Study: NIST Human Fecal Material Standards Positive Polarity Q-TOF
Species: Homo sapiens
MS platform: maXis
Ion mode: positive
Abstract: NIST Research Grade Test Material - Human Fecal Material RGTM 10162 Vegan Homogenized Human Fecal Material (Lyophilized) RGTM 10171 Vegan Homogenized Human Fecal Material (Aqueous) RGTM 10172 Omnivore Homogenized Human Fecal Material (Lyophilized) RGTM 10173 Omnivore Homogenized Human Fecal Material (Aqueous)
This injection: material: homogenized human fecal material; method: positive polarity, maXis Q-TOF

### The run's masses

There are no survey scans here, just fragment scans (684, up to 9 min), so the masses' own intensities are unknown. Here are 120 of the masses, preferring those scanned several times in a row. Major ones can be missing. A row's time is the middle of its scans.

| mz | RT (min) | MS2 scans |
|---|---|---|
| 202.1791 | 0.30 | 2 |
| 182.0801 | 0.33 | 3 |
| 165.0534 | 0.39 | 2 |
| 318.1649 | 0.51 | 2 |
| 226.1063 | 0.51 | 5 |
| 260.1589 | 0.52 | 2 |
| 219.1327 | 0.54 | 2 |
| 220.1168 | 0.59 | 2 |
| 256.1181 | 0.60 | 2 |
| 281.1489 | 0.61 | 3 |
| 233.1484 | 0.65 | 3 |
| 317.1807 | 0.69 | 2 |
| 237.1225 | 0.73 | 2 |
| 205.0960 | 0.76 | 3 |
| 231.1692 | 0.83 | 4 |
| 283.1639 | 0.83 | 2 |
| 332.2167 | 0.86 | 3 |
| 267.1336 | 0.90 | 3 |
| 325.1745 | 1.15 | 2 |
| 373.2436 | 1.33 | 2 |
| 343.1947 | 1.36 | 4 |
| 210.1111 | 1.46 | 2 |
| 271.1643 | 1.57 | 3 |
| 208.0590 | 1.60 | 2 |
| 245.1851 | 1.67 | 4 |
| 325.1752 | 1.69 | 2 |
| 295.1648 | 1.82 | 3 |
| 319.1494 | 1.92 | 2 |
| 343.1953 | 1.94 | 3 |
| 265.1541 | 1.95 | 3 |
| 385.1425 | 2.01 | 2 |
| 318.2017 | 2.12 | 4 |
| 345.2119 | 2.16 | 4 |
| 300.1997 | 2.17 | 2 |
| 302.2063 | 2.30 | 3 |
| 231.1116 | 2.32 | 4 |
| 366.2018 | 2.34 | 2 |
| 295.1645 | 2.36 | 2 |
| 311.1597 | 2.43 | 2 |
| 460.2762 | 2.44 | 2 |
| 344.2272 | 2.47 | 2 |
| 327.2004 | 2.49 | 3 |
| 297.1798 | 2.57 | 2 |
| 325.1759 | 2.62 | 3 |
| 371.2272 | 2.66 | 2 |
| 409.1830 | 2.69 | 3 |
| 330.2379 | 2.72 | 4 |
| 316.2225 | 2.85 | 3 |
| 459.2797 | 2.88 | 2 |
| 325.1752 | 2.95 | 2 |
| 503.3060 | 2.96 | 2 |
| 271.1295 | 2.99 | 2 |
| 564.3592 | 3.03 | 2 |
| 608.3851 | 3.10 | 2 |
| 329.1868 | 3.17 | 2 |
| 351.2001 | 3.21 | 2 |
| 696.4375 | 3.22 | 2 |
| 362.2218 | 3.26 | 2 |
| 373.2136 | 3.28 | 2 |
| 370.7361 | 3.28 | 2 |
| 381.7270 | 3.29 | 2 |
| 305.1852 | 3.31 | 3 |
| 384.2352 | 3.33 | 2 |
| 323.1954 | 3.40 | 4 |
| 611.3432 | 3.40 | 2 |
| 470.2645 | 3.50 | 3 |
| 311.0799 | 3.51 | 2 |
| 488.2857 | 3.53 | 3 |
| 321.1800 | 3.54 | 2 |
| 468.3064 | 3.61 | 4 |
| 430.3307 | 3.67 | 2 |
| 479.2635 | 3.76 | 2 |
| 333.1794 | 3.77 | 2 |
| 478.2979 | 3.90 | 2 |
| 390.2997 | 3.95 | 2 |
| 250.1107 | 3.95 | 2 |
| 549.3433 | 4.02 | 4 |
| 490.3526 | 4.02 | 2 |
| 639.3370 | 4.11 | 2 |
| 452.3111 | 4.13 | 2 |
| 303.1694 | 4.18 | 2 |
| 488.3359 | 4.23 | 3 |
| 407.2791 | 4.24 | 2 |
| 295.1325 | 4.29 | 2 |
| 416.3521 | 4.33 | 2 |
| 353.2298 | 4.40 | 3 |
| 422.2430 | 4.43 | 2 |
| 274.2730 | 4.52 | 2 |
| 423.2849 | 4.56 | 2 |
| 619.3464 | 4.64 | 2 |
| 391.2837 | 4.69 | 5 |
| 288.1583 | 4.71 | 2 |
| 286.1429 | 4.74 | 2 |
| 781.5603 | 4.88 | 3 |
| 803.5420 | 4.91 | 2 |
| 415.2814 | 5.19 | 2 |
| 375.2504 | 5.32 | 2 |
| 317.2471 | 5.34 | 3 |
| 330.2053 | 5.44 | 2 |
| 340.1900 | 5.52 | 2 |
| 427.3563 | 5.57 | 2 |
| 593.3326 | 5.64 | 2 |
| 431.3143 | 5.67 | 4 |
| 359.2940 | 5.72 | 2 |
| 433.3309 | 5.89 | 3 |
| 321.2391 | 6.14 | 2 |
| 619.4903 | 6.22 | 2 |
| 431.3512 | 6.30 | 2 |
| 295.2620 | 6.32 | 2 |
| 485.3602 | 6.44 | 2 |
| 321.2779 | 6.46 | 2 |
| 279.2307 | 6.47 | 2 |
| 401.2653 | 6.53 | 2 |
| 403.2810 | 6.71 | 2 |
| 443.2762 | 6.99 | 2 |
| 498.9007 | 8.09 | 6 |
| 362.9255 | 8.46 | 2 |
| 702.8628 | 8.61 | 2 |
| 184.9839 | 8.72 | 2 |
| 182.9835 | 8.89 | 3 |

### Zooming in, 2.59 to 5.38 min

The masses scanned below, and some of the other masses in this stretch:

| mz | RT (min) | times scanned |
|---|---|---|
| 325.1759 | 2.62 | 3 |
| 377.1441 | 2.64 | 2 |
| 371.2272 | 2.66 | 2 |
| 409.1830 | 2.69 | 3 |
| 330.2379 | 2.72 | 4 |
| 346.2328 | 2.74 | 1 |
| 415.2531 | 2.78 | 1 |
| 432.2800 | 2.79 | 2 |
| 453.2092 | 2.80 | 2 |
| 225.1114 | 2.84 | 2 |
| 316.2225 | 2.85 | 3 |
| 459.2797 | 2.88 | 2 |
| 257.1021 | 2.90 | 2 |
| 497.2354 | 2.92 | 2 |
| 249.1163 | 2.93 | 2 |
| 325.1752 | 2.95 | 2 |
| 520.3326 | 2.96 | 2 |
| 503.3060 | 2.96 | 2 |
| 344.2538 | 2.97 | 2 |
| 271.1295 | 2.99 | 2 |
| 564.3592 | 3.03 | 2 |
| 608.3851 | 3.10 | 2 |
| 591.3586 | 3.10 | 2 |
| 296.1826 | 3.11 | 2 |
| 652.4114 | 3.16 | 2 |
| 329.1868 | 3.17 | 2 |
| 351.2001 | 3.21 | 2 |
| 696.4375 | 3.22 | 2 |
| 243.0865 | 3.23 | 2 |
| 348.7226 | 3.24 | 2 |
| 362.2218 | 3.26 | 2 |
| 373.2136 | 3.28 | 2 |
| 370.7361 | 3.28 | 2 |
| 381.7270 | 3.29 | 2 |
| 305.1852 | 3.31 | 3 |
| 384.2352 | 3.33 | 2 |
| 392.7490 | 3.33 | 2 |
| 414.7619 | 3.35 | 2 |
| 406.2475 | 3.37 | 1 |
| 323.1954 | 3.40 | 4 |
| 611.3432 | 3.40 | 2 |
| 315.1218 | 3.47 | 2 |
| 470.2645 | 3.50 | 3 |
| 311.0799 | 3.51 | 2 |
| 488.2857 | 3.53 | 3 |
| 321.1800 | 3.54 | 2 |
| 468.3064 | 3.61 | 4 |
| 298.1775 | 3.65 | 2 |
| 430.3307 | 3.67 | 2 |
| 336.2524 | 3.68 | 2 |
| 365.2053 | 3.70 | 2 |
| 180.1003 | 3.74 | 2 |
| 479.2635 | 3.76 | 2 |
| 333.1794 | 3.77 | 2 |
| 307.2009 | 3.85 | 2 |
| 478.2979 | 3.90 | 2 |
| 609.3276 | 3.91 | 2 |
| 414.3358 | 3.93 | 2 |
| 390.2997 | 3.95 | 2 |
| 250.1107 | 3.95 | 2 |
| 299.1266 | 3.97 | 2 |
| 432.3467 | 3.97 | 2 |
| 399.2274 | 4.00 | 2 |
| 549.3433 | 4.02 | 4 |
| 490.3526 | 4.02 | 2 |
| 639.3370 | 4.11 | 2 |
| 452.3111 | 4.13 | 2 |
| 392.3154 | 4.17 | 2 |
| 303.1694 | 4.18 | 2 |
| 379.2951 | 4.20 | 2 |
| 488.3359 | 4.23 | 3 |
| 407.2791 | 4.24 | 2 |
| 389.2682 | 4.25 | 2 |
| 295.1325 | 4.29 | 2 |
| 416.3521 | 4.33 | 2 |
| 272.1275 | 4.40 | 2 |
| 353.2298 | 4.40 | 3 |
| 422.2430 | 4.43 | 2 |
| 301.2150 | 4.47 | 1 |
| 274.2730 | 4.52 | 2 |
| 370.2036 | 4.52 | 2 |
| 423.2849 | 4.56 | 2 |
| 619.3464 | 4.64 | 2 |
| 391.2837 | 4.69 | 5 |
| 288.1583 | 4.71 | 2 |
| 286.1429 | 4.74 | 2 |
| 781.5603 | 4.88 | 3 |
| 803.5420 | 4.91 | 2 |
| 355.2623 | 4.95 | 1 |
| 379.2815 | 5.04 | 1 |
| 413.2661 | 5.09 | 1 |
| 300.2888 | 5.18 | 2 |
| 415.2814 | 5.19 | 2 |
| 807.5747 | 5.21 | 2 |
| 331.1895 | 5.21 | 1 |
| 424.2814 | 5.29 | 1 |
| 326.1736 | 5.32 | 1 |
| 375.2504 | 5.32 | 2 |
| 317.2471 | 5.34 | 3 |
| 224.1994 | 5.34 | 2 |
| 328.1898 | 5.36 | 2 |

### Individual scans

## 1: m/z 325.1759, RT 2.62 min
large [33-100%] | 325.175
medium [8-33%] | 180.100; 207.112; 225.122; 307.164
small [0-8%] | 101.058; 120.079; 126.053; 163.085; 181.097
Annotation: Mass differences fit H2O to 307.164. Ranked ion formulas (unconfirmed): C16H25N2O5+, score 0.49.

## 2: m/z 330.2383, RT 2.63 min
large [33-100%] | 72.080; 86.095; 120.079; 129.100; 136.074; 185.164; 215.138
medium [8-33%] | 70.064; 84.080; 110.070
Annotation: Ion C16H32N3O4+, likely [M+H]+ of C16H31N3O4; structure open. (p = 0.94).
Peaks: 215.138 C10H19N2O3+ (C6H13NO lost); 136.074 C8H10NO+; 129.100 C6H13N2O+; 120.079 C8H10N+; 110.070 C5H8N3+; 86.095 C5H12N+; 84.080 C5H10N+; 72.080 C4H10N+; 70.064 C4H8N+

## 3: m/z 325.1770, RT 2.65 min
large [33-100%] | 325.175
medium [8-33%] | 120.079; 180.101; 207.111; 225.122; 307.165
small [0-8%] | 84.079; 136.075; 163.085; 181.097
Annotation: Mass differences fit H2O to 307.165. Ranked ion formulas (unconfirmed): C13H29N2O5S+, score 0.53. The first would be C13H28N2O5S as [M+H]+. If C13H29N2O5S+: peaks explained: 307.165 C13H27N2O4S+, 225.122 C11H17N2O3+, 207.111 C11H15N2O2+, 181.097 C6H17N2O2S+, 180.101 C10H14NO2+, 163.085 C9H11N2O+, 136.075 C8H10NO+, 120.079 C8H10N+, 84.079 C5H10N+.

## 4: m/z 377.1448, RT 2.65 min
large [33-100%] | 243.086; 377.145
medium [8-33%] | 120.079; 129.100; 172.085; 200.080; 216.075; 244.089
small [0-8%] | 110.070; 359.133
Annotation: Tentative: Riboflavin (C17H20N4O6, [M+H]+), Cc1cc2nc3c(=O)[nH]c(=O)nc-3n(CC(O)C(O)C(O)CO)c2cc1C, or a close isomer.
Peaks: 377.145 C17H21N4O6+ precursor; 359.133 C17H19N4O5+ (H2O lost); 243.086 C12H11N4O2+ (C5H10O4 lost); 200.080 C11H10N3O+ (C6H11NO5 lost); 172.085 C10H10N3+

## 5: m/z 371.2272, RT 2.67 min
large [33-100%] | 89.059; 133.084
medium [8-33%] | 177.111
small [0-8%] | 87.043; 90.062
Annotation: [M+H]+ of C16H34O9: Octaethylene glycol, OCCOCCOCCOCCOCCOCCOCCOCCO. (p = 0.92).
Chance of each structure for C16H34O9 [M+H]+: Octaethylene glycol, OCCOCCOCCOCCOCCOCCOCCOCCO, p=0.92; not listed, p=0.08
Peaks: 177.111 C8H17O4+ (piece *CCOCCOCCOCCO); 133.084 C6H13O3+ (piece *CCOCCOCCO); 89.059 C4H9O2+ (piece *CCOCCO); 87.043 C4H7O2+

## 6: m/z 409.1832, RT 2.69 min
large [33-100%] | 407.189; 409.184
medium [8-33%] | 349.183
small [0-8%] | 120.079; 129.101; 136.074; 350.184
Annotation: Comes out with scan 5, and together they fit one molecule, C16H34O9, as [M+H]+ there and [M+K]+ here. Without that clue: Ion formula probably C22H25N4O4+. This spectrum alone may not be enough to confirm it. Much of the strong signal is not assigned to this ion.

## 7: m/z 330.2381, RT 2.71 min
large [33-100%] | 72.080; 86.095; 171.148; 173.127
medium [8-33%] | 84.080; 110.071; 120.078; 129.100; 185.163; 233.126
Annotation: Ion C16H32N3O4+, likely [M+H]+ of C16H31N3O4; structure open. (p = 0.95).
Peaks: 185.163 C10H21N2O+ (C6H11NO3 lost); 173.127 C8H17N2O2+ (C8H15NO2 lost); 171.148 C9H19N2O+ (C7H13NO3 lost); 129.100 C6H13N2O+; 120.078 C8H10N+; 110.071 C5H8N3+; 86.095 C5H12N+; 84.080 C5H10N+; 72.080 C4H10N+

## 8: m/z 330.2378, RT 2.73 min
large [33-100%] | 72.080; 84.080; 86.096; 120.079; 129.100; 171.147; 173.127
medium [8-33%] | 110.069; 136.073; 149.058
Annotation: Ion C16H32N3O4+, likely [M+H]+ of C16H31N3O4; structure open. (p = 0.94).
Peaks: 173.127 C8H17N2O2+ (C8H15NO2 lost); 171.147 C9H19N2O+ (C7H13NO3 lost); 149.058 C9H9O2+; 136.073 C8H10NO+; 129.100 C6H13N2O+; 120.079 C8H10N+; 110.069 C5H8N3+; 86.096 C5H12N+; 84.080 C5H10N+; 72.080 C4H10N+

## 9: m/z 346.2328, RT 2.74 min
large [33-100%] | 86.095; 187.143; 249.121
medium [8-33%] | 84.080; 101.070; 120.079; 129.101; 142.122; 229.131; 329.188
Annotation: Ion C16H32N3O5+, likely [M+H]+ of C16H31N3O5; structure open. (p = 0.97).
Peaks: 229.131 C14H17N2O+; 187.143 C9H19N2O2+ (C7H13NO3 lost); 142.122 C8H16NO+; 129.101 C6H13N2O+; 120.079 C8H10N+; 101.070 C4H9N2O+; 86.095 C5H12N+; 84.080 C5H10N+

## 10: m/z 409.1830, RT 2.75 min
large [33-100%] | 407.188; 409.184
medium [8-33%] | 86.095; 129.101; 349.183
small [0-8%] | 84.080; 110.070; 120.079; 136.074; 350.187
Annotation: Comes out with scan 5, and the two masses fit one molecule, C16H34O9, as [M+H]+ there and [M+K]+ here. Without that clue: Low-mass fragments fit 120.079 C8H10N+, 86.095 C5H12N+, 84.080 C5H10N+.

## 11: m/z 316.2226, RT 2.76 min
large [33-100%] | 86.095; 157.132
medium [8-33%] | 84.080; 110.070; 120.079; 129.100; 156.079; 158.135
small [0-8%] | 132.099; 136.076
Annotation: [M+H]+ of C15H29N3O4; a weak lead is Ala-Leu-Ile, CCC(C)C(NC(=O)C(CC(C)C)NC(=O)C(C)N)C(=O)O or something close to it. (p = 0.50).
Peaks: 157.132 C8H17N2O+ (C7H13NO3 lost); 156.079 C11H10N+; 129.100 C6H13N2O+ (C9H17NO3 lost); 120.079 C8H10N+; 110.070 C5H8N3+; 86.095 C5H12N+; 84.080 C5H10N+

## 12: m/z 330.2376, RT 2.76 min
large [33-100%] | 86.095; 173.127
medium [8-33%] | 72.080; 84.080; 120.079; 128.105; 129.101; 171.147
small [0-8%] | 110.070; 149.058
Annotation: Ion C16H32N3O4+, likely [M+H]+ of C16H31N3O4; structure open. (p = 0.96).
Peaks: 173.127 C8H17N2O2+ (C8H15NO2 lost); 171.147 C9H19N2O+ (C7H13NO3 lost); 149.058 C9H9O2+; 129.101 C6H13N2O+; 128.105 C7H14NO+; 120.079 C8H10N+; 110.070 C5H8N3+; 86.095 C5H12N+; 84.080 C5H10N+; 72.080 C4H10N+

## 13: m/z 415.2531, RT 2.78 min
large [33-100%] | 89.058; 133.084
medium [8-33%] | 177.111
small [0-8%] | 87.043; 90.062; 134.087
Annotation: [M+H]+ of C18H38O10. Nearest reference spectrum Nonaethylene glycol, C(COCCOCCOCCO)OCCOCCOCCOCCOCCO; the fit is partial, so an isomer is as likely.
Peaks: 177.111 C8H17O4+; 133.084 C6H13O3+; 89.058 C4H9O2+; 87.043 C4H7O2+

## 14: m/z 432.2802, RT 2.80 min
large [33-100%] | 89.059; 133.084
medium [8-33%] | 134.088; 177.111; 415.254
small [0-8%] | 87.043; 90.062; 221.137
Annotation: Comes out with scan 13, and together they fit one molecule, C18H38O10, as [M+H]+ there and [M+NH4]+ here. Likely Nonaethylene glycol, OCCOCCOCCOCCOCCOCCOCCOCCOCCO (C18H38O10, [M+NH4]+). (p = 0.88). Class: Organooxygen compounds.
Chance of each structure for C18H38O10 [M+NH4]+: Nonaethylene glycol, OCCOCCOCCOCCOCCOCCOCCOCCOCCO, p=0.88; not listed, p=0.12
Peaks: 221.137 C10H21O5+ (piece *CCOCCOCCOCCOCCO); 177.111 C8H17O4+ (piece *CCOCCOCCOCCO); 133.084 C6H13O3+ (piece *CCOCCOCCO); 89.059 C4H9O2+ (piece *CCOCCO); 87.043 C4H7O2+

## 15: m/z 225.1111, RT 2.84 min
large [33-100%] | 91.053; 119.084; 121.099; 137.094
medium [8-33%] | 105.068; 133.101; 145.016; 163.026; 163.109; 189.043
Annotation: Ranked ion formulas (unconfirmed): C12H17O4+, score 0.89. The first would be C12H16O4 as [M+H]+. If C12H17O4+: peaks explained: 163.109 C11H15O+, 137.094 C9H13O+, 133.101 C10H13+, 121.099 C9H13+, 119.084 C9H11+, 105.068 C8H9+, 91.053 C7H7+.

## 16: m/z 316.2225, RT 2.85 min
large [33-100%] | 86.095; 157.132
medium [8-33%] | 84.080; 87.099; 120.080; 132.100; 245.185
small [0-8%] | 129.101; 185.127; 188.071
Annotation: Ion C15H30N3O4+, likely [M+H]+ of C15H29N3O4; structure open. (p = 0.95).
Chance of each structure for C15H29N3O4 [M+H]+: Ala-Ile-Ile, CCC(C)C(NC(=O)C(NC(=O)C(C)N)C(C)CC)C(=O)O, p=0.08; Ala-Ile-Leu, CCC(C)C(NC(=O)C(C)N)C(=O)NC(CC(C)C)C(=O)O, p=0.06; Ala-Leu-Ile, CCC(C)C(NC(=O)C(CC(C)C)NC(=O)C(C)N)C(=O)O, p=0.05; Ala-Leu-Leu, CC(C)CC(NC(=O)C(CC(C)C)NC(=O)C(C)N)C(=O)O, p=0.03; not listed, p=0.78
Peaks: 185.127 C9H17N2O2+ (C6H13NO2 lost); 157.132 C8H17N2O+ (C7H13NO3 lost); 132.100 C6H14NO2+ (C9H16N2O2 lost); 129.101 C6H13N2O+ (C9H17NO3 lost); 120.080 C8H10N+; 86.095 C5H12N+; 84.080 C5H10N+

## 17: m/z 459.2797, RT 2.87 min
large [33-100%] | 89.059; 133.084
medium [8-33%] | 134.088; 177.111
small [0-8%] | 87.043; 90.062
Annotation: Tentative: decaethylene glycol (C20H42O11, [M+H]+), OCCOCCOCCOCCOCCOCCOCCOCCOCCOCCO, or a close isomer.
Peaks: 177.111 C8H17O4+; 133.084 C6H13O3+; 89.059 C4H9O2+; 87.043 C4H7O2+

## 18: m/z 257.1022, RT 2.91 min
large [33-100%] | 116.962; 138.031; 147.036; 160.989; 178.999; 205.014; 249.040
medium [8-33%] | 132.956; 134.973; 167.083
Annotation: Likely metal adduct ion. (p = 0.71)

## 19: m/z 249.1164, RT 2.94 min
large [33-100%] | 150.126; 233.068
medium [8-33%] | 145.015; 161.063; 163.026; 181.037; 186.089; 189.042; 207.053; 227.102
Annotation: No confident match or formula.

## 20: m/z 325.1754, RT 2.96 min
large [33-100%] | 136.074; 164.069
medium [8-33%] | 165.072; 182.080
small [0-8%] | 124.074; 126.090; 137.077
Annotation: Ion formula probably C16H25N2O5+. This spectrum alone may not be enough to confirm it. (p = 0.72).
Peaks: 182.080 C9H12NO3+ (C7H13NO2 lost); 164.069 C9H10NO2+ (C7H15NO3 lost); 136.074 C8H10NO+ (C8H15NO4 lost); 126.090 C7H12NO+ (C9H13NO4 lost); 124.074 C7H10NO+

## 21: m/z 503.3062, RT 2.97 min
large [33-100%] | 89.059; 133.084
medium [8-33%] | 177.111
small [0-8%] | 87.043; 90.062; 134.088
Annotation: Putatively undecaethylene glycol (C22H46O12, [M+H]+): OCCOCCOCCOCCOCCOCCOCCOCCOCCOCCOCCO.
Peaks: 177.111 C8H17O4+ (piece *CCOCCOCCOCCO); 133.084 C6H13O3+ (piece *CCOCCOCCO); 89.059 C4H9O2+ (piece *CCOCCO); 87.043 C4H7O2+

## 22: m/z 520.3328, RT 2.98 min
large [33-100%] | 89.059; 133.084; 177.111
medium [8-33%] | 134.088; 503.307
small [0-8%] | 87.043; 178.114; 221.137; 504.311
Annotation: Appears at about the same time as scan 21, and together they fit one molecule, C22H46O12, as [M+H]+ there and [M+NH4]+ here. Neutral formula C22H46O12 ([M+NH4]+); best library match undecaethylene glycol, SMILES OCCOCCOCCOCCOCCOCCOCCOCCOCCOCCOCCO.
Peaks: 221.137 C10H21O5+ (piece *CCOCCOCCOCCOCCO); 177.111 C8H17O4+ (piece *CCOCCOCCOCCO); 133.084 C6H13O3+ (piece *CCOCCOCCO); 89.059 C4H9O2+ (piece *CCOCCO); 87.043 C4H7O2+

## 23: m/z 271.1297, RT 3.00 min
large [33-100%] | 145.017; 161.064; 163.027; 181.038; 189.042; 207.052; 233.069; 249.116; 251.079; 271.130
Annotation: Probably not a sample metabolite as such: calcium adduct ion, CaC9H24N2O3Na+. (p = 0.52)

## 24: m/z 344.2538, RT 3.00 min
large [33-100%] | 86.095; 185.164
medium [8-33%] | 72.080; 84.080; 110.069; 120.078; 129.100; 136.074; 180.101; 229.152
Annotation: Ion C17H34N3O4+, likely [M+H]+ of C17H33N3O4; structure open. (p = 0.95).
Peaks: 229.152 C11H21N2O3+ (C6H13NO lost); 180.101 C10H14NO2+; 136.074 C8H10NO+; 129.100 C6H13N2O+; 120.078 C8H10N+; 110.069 C5H8N3+; 86.095 C5H12N+; 84.080 C5H10N+; 72.080 C4H10N+

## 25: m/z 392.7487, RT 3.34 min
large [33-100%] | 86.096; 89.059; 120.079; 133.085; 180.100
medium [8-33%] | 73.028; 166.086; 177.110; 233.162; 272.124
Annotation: Low-mass fragments fit 89.059 C4H9O2+, 86.096 C5H12N+, 73.028 C3H5O2+. Commonly read as 89.059 (polyethylene glycol unit), 86.096 (leucine or isoleucine immonium), though other structures fit.

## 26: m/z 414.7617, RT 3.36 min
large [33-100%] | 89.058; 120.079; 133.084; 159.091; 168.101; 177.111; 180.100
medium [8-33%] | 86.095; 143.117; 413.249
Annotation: Low-mass fragments fit 120.079 C8H10N+, 89.058 C4H9O2+, 86.095 C5H12N+. Commonly read as 120.079 (phenylalanine immonium), 89.058 (polyethylene glycol unit), 86.095 (leucine or isoleucine immonium), though other structures fit.

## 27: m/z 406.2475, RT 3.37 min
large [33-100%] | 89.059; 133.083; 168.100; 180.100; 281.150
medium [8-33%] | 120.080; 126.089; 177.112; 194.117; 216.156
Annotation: Low-mass fragments fit 120.080 C8H10N+, 89.059 C4H9O2+. Commonly read as 120.080 (phenylalanine immonium), 89.059 (polyethylene glycol unit), though other structures fit.

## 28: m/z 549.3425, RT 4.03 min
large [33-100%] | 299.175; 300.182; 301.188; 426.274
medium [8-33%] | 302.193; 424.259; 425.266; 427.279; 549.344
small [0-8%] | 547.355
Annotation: Ion C32H45N4O4+, likely [M+H]+ of C32H44N4O4; structure open. (p = 0.95).
Peaks: 549.344 C32H45N4O4+ precursor; 425.266 C27H37O4+ (C5H8N4 lost); 424.259 C30H34NO+; 301.188 C18H25N2O2+

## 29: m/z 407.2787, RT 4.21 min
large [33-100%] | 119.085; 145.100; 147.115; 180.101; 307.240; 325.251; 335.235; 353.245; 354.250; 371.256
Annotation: Ion C24H39O5+, likely [M+H]+ of C24H38O5; structure open. (p = 0.94).
Peaks: 371.256 C24H35O3+ (2 H2O lost); 353.245 C24H33O2+ (3 H2O lost); 335.235 C24H31O+; 325.251 C23H33O+; 307.240 C23H31+; 147.115 C11H15+; 145.100 C11H13+; 119.085 C9H11+

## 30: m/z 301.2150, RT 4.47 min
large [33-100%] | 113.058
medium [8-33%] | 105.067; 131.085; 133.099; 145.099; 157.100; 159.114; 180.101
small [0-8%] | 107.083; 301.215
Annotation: Ion formula C20H29O2+; adduct and structure open. (p = 0.99).
Peaks: 301.215 C20H29O2+ precursor; 159.114 C12H15+ (C8H14O2 lost); 157.100 C12H13+ (C8H16O2 lost); 145.099 C11H13+ (C9H16O2 lost); 133.099 C10H13+ (C10H16O2 lost); 131.085 C10H11+ (C10H18O2 lost); 113.058 C6H9O2+ (C14H20 lost)

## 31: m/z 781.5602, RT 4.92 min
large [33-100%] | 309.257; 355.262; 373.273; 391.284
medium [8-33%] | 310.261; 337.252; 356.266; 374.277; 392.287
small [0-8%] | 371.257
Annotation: Ion formula C48H77O8+; adduct and structure open.

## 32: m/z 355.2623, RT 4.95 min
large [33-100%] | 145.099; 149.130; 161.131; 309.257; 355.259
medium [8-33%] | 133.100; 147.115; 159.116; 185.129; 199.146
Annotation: Tentatively 12-Ketolithocholic acid, CC(CCC(=O)O)C1CCC2C3CCC4CC(O)CCC4(C)C3CC(=O)C12C (C24H38O4, [M+H-2H2O]+). (p = 0.69).
Chance of each structure for C24H38O4 [M+H-2H2O]+: 12-Ketolithocholic acid, CC(CCC(=O)O)C1CCC2C3CCC4CC(O)CCC4(C)C3CC(=O)C12C, p=0.69; not listed, p=0.31
Peaks: 355.259 C24H35O2+ precursor; 199.146 C15H19+ (C9H16O2 lost); 185.129 C14H17+ (C10H18O2 lost); 161.131 C12H17+ (C12H18O2 lost); 159.116 C12H15+ (C12H20O2 lost); 149.130 C11H17+; 147.115 C11H15+; 145.099 C11H13+; 133.100 C10H13+

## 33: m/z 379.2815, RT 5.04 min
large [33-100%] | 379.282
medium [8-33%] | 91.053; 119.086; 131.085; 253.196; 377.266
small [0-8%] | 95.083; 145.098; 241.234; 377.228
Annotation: Ion formula C23H39O4+; adduct and structure open. This scan alone may not settle the call.

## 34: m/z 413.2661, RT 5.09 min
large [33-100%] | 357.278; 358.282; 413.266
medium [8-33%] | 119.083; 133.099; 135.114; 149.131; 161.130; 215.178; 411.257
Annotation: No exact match. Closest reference: ChenoDeoxyCholic acid, CC(CCC(=O)O)C1CCC2C3C(O)CC4CC(O)CCC4(C)C3CCC12C ([M+Na]+ 415.2819), shifted by -2.0157 (-H2). Ion C24H38NaO4+, neutral C24H38O4. Likely change: two fewer hydrogens (one more ring or double bond). Treat the relationship as a lead only.
Peaks: 413.266 C24H38NaO4+ precursor; 215.178 C16H23+ (C8H15NaO4 lost); 161.130 C12H17+; 149.131 C11H17+; 135.114 C10H15+; 133.099 C10H13+; 119.083 C9H11+

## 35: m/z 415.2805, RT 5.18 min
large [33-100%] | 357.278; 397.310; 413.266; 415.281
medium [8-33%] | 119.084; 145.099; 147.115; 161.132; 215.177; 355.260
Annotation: Ion formula C24H40NaO4+; adduct and structure open. (p = 1.00).
Peaks: 415.281 C24H40NaO4+ precursor; 355.260 C24H35O2+; 215.177 C16H23+; 161.132 C12H17+; 147.115 C11H15+; 145.099 C11H13+; 119.084 C9H11+

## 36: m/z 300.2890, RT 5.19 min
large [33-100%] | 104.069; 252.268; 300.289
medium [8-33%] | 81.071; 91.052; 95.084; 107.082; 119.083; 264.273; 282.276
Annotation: Mass differences fit H2O to 282.276. Ranked ion formulas (unconfirmed): C18H38NO2+, score 0.92. The first would be C18H37NO2 as [M+H]+. If C18H38NO2+: assigned ions: 282.276 C18H36NO+, 252.268 C17H34N+, 104.069 C4H10NO2+, 95.084 C7H11+, 91.052 C7H7+.

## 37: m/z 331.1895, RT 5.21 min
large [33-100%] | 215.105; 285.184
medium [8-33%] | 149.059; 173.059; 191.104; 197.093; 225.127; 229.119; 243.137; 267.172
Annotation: Tentatively Carnosol, CC(C)c1cc2c(c(O)c1O)C13CCCC(C)(C)C1CC2OC3=O (C20H26O4, [M+H]+). (p = 0.63).
Chance of each structure for C20H26O4 [M+H]+: Carnosol, CC(C)c1cc2c(c(O)c1O)C13CCCC(C)(C)C1CC2OC3=O, p=0.63; CC(C)c1cc2c(c(O)c1O)C1C3CCC(C)(C)C1CC2OC3=O, p=0.05; CC(C)c1cc(O)c2c(c1O)C1CC3C(C)(C)CCCC23C(=O)O1, p=0.04; CC(C)C1=CC(=O)C2=C(CCC3C(C)(C)CCCC23C(=O)O)C1=O, p=0.03; not listed, p=0.25
Peaks: 285.184 C19H25O2+ (CH2O2 lost); 267.172 C19H23O+ (CH2O2 + H2O lost); 243.137 C16H19O2+ (C4H8O2 lost); 229.119 C15H17O2+ (C5H10O2 lost); 215.105 C14H15O2+ (C6H12O2 lost); 197.093 C14H13O+ (C6H14O3 lost); 191.104 C12H15O2+ (C8H12O2 lost); 173.059 C11H9O2+ (C9H18O2 lost); 149.059 C9H9O2+ (C11H18O2 lost)

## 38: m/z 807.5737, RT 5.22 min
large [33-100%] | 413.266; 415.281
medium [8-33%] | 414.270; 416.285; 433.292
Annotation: Ion formula C48H80NaO8+; adduct and structure open. (p = 1.00).
Peaks: 433.292 C26H41O5+; 415.281 C26H39O4+; 413.266 C26H37O4+

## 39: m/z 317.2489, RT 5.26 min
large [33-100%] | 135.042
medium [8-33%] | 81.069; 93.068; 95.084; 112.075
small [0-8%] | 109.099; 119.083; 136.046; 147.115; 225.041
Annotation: Ion formula probably C21H33O2+. This scan alone may not settle the call. (p = 0.81).
Peaks: 147.115 C11H15+ (C10H18O2 lost); 135.042 C8H7O2+ (C13H26 lost); 119.083 C9H11+ (C12H22O2 lost); 109.099 C8H13+; 95.084 C7H11+; 81.069 C6H9+

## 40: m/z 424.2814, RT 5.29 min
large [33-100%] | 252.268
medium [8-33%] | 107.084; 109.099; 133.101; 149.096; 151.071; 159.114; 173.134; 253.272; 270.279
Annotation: Ion formula C20H43NO6P+; adduct and structure open. This scan alone may not settle the call.

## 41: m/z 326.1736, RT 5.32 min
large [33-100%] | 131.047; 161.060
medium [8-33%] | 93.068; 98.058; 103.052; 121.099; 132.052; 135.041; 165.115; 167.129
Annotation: Tentatively O=C(C=CC=CCCC=Cc1ccc2c(c1)OCO2)N1CCCC1 (C20H23NO3, [M+H]+). (p = 0.61).
Chance of each structure for C20H23NO3 [M+H]+: O=C(C=CC=CCCC=Cc1ccc2c(c1)OCO2)N1CCCC1, p=0.61; not listed, p=0.39
Peaks: 131.047 C9H7O+ (C11H17NO2 lost); 121.099 C9H13+; 103.052 C8H7+; 98.058 C5H8NO+; 93.068 C7H9+

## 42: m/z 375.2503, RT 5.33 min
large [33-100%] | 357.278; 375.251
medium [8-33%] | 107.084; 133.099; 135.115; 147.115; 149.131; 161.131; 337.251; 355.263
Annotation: Ion formula probably C23H35O4+. (p = 0.78).
Peaks: 375.251 C23H35O4+ precursor; 161.131 C12H17+; 149.131 C11H17+; 147.115 C11H15+; 135.115 C10H15+; 133.099 C10H13+; 107.084 C8H11+

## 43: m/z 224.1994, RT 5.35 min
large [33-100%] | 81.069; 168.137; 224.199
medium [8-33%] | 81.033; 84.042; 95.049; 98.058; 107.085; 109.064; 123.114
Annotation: Likely the lipid FA 10:2 amide of isobutylamine (C14H25NO, [M+H]+). (p = 0.74).
Peaks: 224.199 C14H26NO+ precursor; 168.137 C10H18NO+ (C4H8 lost); 109.064 C7H9O+ (C7H17N lost); 107.085 C8H11+ (C6H15NO lost); 98.058 C5H8NO+ (C9H18 lost); 95.049 C6H7O+ (C8H19N lost); 84.042 C4H6NO+ (C10H20 lost); 81.069 C6H9+ (C8H17NO lost); 81.033 C5H5O+ (C9H21N lost)

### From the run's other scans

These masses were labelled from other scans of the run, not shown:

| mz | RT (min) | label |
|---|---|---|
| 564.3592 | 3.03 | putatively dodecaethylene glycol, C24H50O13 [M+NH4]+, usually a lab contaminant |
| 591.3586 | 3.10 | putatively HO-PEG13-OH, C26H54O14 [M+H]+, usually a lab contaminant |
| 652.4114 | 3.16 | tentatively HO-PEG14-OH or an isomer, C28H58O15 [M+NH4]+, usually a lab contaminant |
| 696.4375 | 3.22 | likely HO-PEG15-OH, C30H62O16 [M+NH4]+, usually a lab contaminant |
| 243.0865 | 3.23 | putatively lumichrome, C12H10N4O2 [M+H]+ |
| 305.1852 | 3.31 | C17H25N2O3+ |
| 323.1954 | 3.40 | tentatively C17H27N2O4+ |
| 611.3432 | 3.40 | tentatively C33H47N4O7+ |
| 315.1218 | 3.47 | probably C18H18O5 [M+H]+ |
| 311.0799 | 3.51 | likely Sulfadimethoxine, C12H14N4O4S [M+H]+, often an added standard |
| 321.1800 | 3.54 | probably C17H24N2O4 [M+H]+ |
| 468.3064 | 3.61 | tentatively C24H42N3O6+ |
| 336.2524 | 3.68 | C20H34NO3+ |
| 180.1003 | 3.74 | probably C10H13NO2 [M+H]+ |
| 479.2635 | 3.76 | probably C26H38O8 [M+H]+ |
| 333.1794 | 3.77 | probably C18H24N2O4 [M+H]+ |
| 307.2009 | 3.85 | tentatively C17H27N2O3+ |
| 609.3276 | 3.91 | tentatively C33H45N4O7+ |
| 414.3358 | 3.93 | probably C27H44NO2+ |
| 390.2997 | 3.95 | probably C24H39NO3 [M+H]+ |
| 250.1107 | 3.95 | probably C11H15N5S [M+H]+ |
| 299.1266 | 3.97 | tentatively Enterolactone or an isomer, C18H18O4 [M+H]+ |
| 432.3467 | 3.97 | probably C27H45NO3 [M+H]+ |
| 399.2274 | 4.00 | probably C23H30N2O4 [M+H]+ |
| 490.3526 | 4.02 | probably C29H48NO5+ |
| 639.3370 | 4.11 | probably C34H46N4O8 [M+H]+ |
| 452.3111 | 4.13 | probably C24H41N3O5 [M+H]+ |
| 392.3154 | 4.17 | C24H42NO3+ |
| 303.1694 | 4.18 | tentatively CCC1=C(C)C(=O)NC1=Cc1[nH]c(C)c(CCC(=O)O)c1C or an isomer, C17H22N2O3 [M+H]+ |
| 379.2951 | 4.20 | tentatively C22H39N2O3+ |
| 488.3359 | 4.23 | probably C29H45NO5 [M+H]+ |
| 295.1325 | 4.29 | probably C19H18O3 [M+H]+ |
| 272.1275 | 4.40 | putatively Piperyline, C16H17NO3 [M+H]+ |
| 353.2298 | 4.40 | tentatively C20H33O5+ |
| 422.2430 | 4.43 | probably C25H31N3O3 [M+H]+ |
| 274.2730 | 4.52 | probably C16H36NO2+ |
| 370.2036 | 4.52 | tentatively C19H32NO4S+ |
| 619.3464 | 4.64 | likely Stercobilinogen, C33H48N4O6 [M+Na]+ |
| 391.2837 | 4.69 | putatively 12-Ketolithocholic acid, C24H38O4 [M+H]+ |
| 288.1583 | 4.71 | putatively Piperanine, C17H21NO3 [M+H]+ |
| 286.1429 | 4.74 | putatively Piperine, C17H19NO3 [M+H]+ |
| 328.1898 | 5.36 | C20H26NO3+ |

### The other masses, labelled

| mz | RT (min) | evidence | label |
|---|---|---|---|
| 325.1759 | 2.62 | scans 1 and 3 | unassigned |
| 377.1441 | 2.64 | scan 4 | tentatively Riboflavin or an isomer, C17H20N4O6 [M+H]+ |
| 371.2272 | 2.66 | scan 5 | Octaethylene glycol, C16H34O9 [M+H]+, usually a lab contaminant |
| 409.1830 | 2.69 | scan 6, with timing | tentatively C22H25N4O4+ (the spectrum may be mixed), though it may just be [M+K]+ of the molecule that gives 371.2272 (Octaethylene glycol), usually a lab contaminant |
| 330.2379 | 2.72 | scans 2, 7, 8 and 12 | probably C16H31N3O4 [M+H]+ |
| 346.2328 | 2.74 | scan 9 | probably C16H31N3O5 [M+H]+ |
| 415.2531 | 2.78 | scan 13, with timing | probably [M+H]+ of the molecule that gives 432.2800 (likely Nonaethylene glycol), usually a lab contaminant |
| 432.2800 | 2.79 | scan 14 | likely Nonaethylene glycol, C18H38O10 [M+NH4]+, usually a lab contaminant |
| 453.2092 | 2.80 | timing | probably [M+K]+ of the molecule that gives 432.2800 (likely Nonaethylene glycol), usually a lab contaminant |
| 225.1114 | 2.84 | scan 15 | unassigned |
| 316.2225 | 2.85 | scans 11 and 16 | tentatively Ala-Leu-Ile or an isomer, C15H29N3O4 [M+H]+ |
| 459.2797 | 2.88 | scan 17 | tentatively decaethylene glycol or an isomer, C20H42O11 [M+H]+, usually a lab contaminant |
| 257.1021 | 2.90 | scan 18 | probably a metal adduct ion |
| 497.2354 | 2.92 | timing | probably [M+K]+ of the molecule that gives 459.2797 (tentatively decaethylene glycol or an isomer), usually a lab contaminant |
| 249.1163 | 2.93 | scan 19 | unassigned |
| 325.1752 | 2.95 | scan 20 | tentatively C16H25N2O5+ |
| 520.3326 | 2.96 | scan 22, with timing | probably [M+NH4]+ of the molecule that gives 503.3060 (putatively undecaethylene glycol), usually a lab contaminant |
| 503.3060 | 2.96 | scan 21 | putatively undecaethylene glycol, C22H46O12 [M+H]+, usually a lab contaminant |
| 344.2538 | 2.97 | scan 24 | probably C17H33N3O4 [M+H]+ |
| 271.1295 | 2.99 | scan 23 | probably a calcium adduct ion |
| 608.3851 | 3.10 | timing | probably [M+NH4]+ of the molecule that gives 591.3586 (putatively HO-PEG13-OH), usually a lab contaminant |
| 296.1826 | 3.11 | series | likely an ethoxylated polymer, one of a series with steps of C2H4O |
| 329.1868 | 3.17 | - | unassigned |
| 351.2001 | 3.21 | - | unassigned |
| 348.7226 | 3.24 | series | likely an ethoxylated polymer, one of a series with steps of C2H4O |
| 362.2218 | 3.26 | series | likely an ethoxylated polymer, one of a series with steps of C2H4O |
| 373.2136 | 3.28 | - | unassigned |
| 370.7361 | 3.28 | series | likely an ethoxylated polymer, one of a series with steps of C2H4O |
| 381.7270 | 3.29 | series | likely an ethoxylated polymer, one of a series with steps of C2H4O |
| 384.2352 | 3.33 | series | likely an ethoxylated polymer, one of a series with steps of C2H4O |
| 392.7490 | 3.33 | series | likely an ethoxylated polymer, one of a series with steps of C2H4O |
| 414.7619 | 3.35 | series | likely an ethoxylated polymer, one of a series with steps of C2H4O |
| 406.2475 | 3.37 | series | likely an ethoxylated polymer, one of a series with steps of C2H4O |
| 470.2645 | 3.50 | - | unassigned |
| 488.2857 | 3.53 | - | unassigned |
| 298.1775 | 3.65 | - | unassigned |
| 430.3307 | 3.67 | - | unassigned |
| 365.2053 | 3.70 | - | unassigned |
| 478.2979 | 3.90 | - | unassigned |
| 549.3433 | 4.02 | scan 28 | probably C32H44N4O4 [M+H]+ |
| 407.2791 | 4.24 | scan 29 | probably C24H38O5 [M+H]+ |
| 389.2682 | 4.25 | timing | probably [M+H-H2O]+ of the molecule that gives 407.2791 (C24H38O5) |
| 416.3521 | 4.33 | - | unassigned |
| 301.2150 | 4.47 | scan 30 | C20H29O2+ |
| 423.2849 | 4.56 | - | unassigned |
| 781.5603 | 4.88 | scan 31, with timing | probably [2M+H]+ of the molecule that gives 355.2623 (tentatively 12-Ketolithocholic acid) |
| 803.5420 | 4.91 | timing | probably [2M+Na]+ of the molecule that gives 355.2623 (tentatively 12-Ketolithocholic acid) |
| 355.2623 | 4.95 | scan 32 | tentatively 12-Ketolithocholic acid, C24H38O4 [M+H-2H2O]+ |
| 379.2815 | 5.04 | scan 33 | probably C23H39O4+ |
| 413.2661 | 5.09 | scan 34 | probably C24H38O4 [M+Na]+ |
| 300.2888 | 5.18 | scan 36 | unassigned |
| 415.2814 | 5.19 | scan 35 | C24H40NaO4+ |
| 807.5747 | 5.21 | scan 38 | C48H80NaO8+ |
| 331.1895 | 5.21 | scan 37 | tentatively Carnosol, C20H26O4 [M+H]+ |
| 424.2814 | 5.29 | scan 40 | probably C20H43NO6P+ |
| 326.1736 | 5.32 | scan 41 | tentatively O=C(C=CC=CCCC=Cc1ccc2c(c1)OCO2)N1CCCC1, C20H23NO3 [M+H]+ |
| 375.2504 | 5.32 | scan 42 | tentatively C23H35O4+ |
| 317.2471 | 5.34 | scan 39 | tentatively C21H33O2+ |
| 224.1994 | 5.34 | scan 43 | likely FA 10:2 amide of isobutylamine, C14H25NO [M+H]+ |

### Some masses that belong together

- At 2.79 min, 3 masses probably come from one molecule, likely Nonaethylene glycol (C18H38O10), usually a lab contaminant: 432.2800 [M+NH4]+, 415.2531 [M+H]+ and 453.2092 [M+K]+.
- At 2.88 min, 2 masses probably come from one molecule, tentatively decaethylene glycol or an isomer (C20H42O11), usually a lab contaminant: 459.2797 [M+H]+ and 497.2354 [M+K]+.
- At 2.96 min, 2 masses probably come from one molecule, putatively undecaethylene glycol (C22H46O12), usually a lab contaminant: 503.3060 [M+H]+ and 520.3326 [M+NH4]+.
- At 3.10 min, 2 masses probably come from one molecule, putatively HO-PEG13-OH (C26H54O14), usually a lab contaminant: 591.3586 [M+H]+ and 608.3851 [M+NH4]+.
- At 4.24 min, 2 masses probably come from one molecule, C24H38O5: 407.2791 [M+H]+ and 389.2682 [M+H-H2O]+.
- At 4.95 min, 3 masses probably come from one molecule, tentatively 12-Ketolithocholic acid (C24H38O4): 355.2623 [M+H-2H2O]+, 781.5603 [2M+H]+ and 803.5420 [2M+Na]+.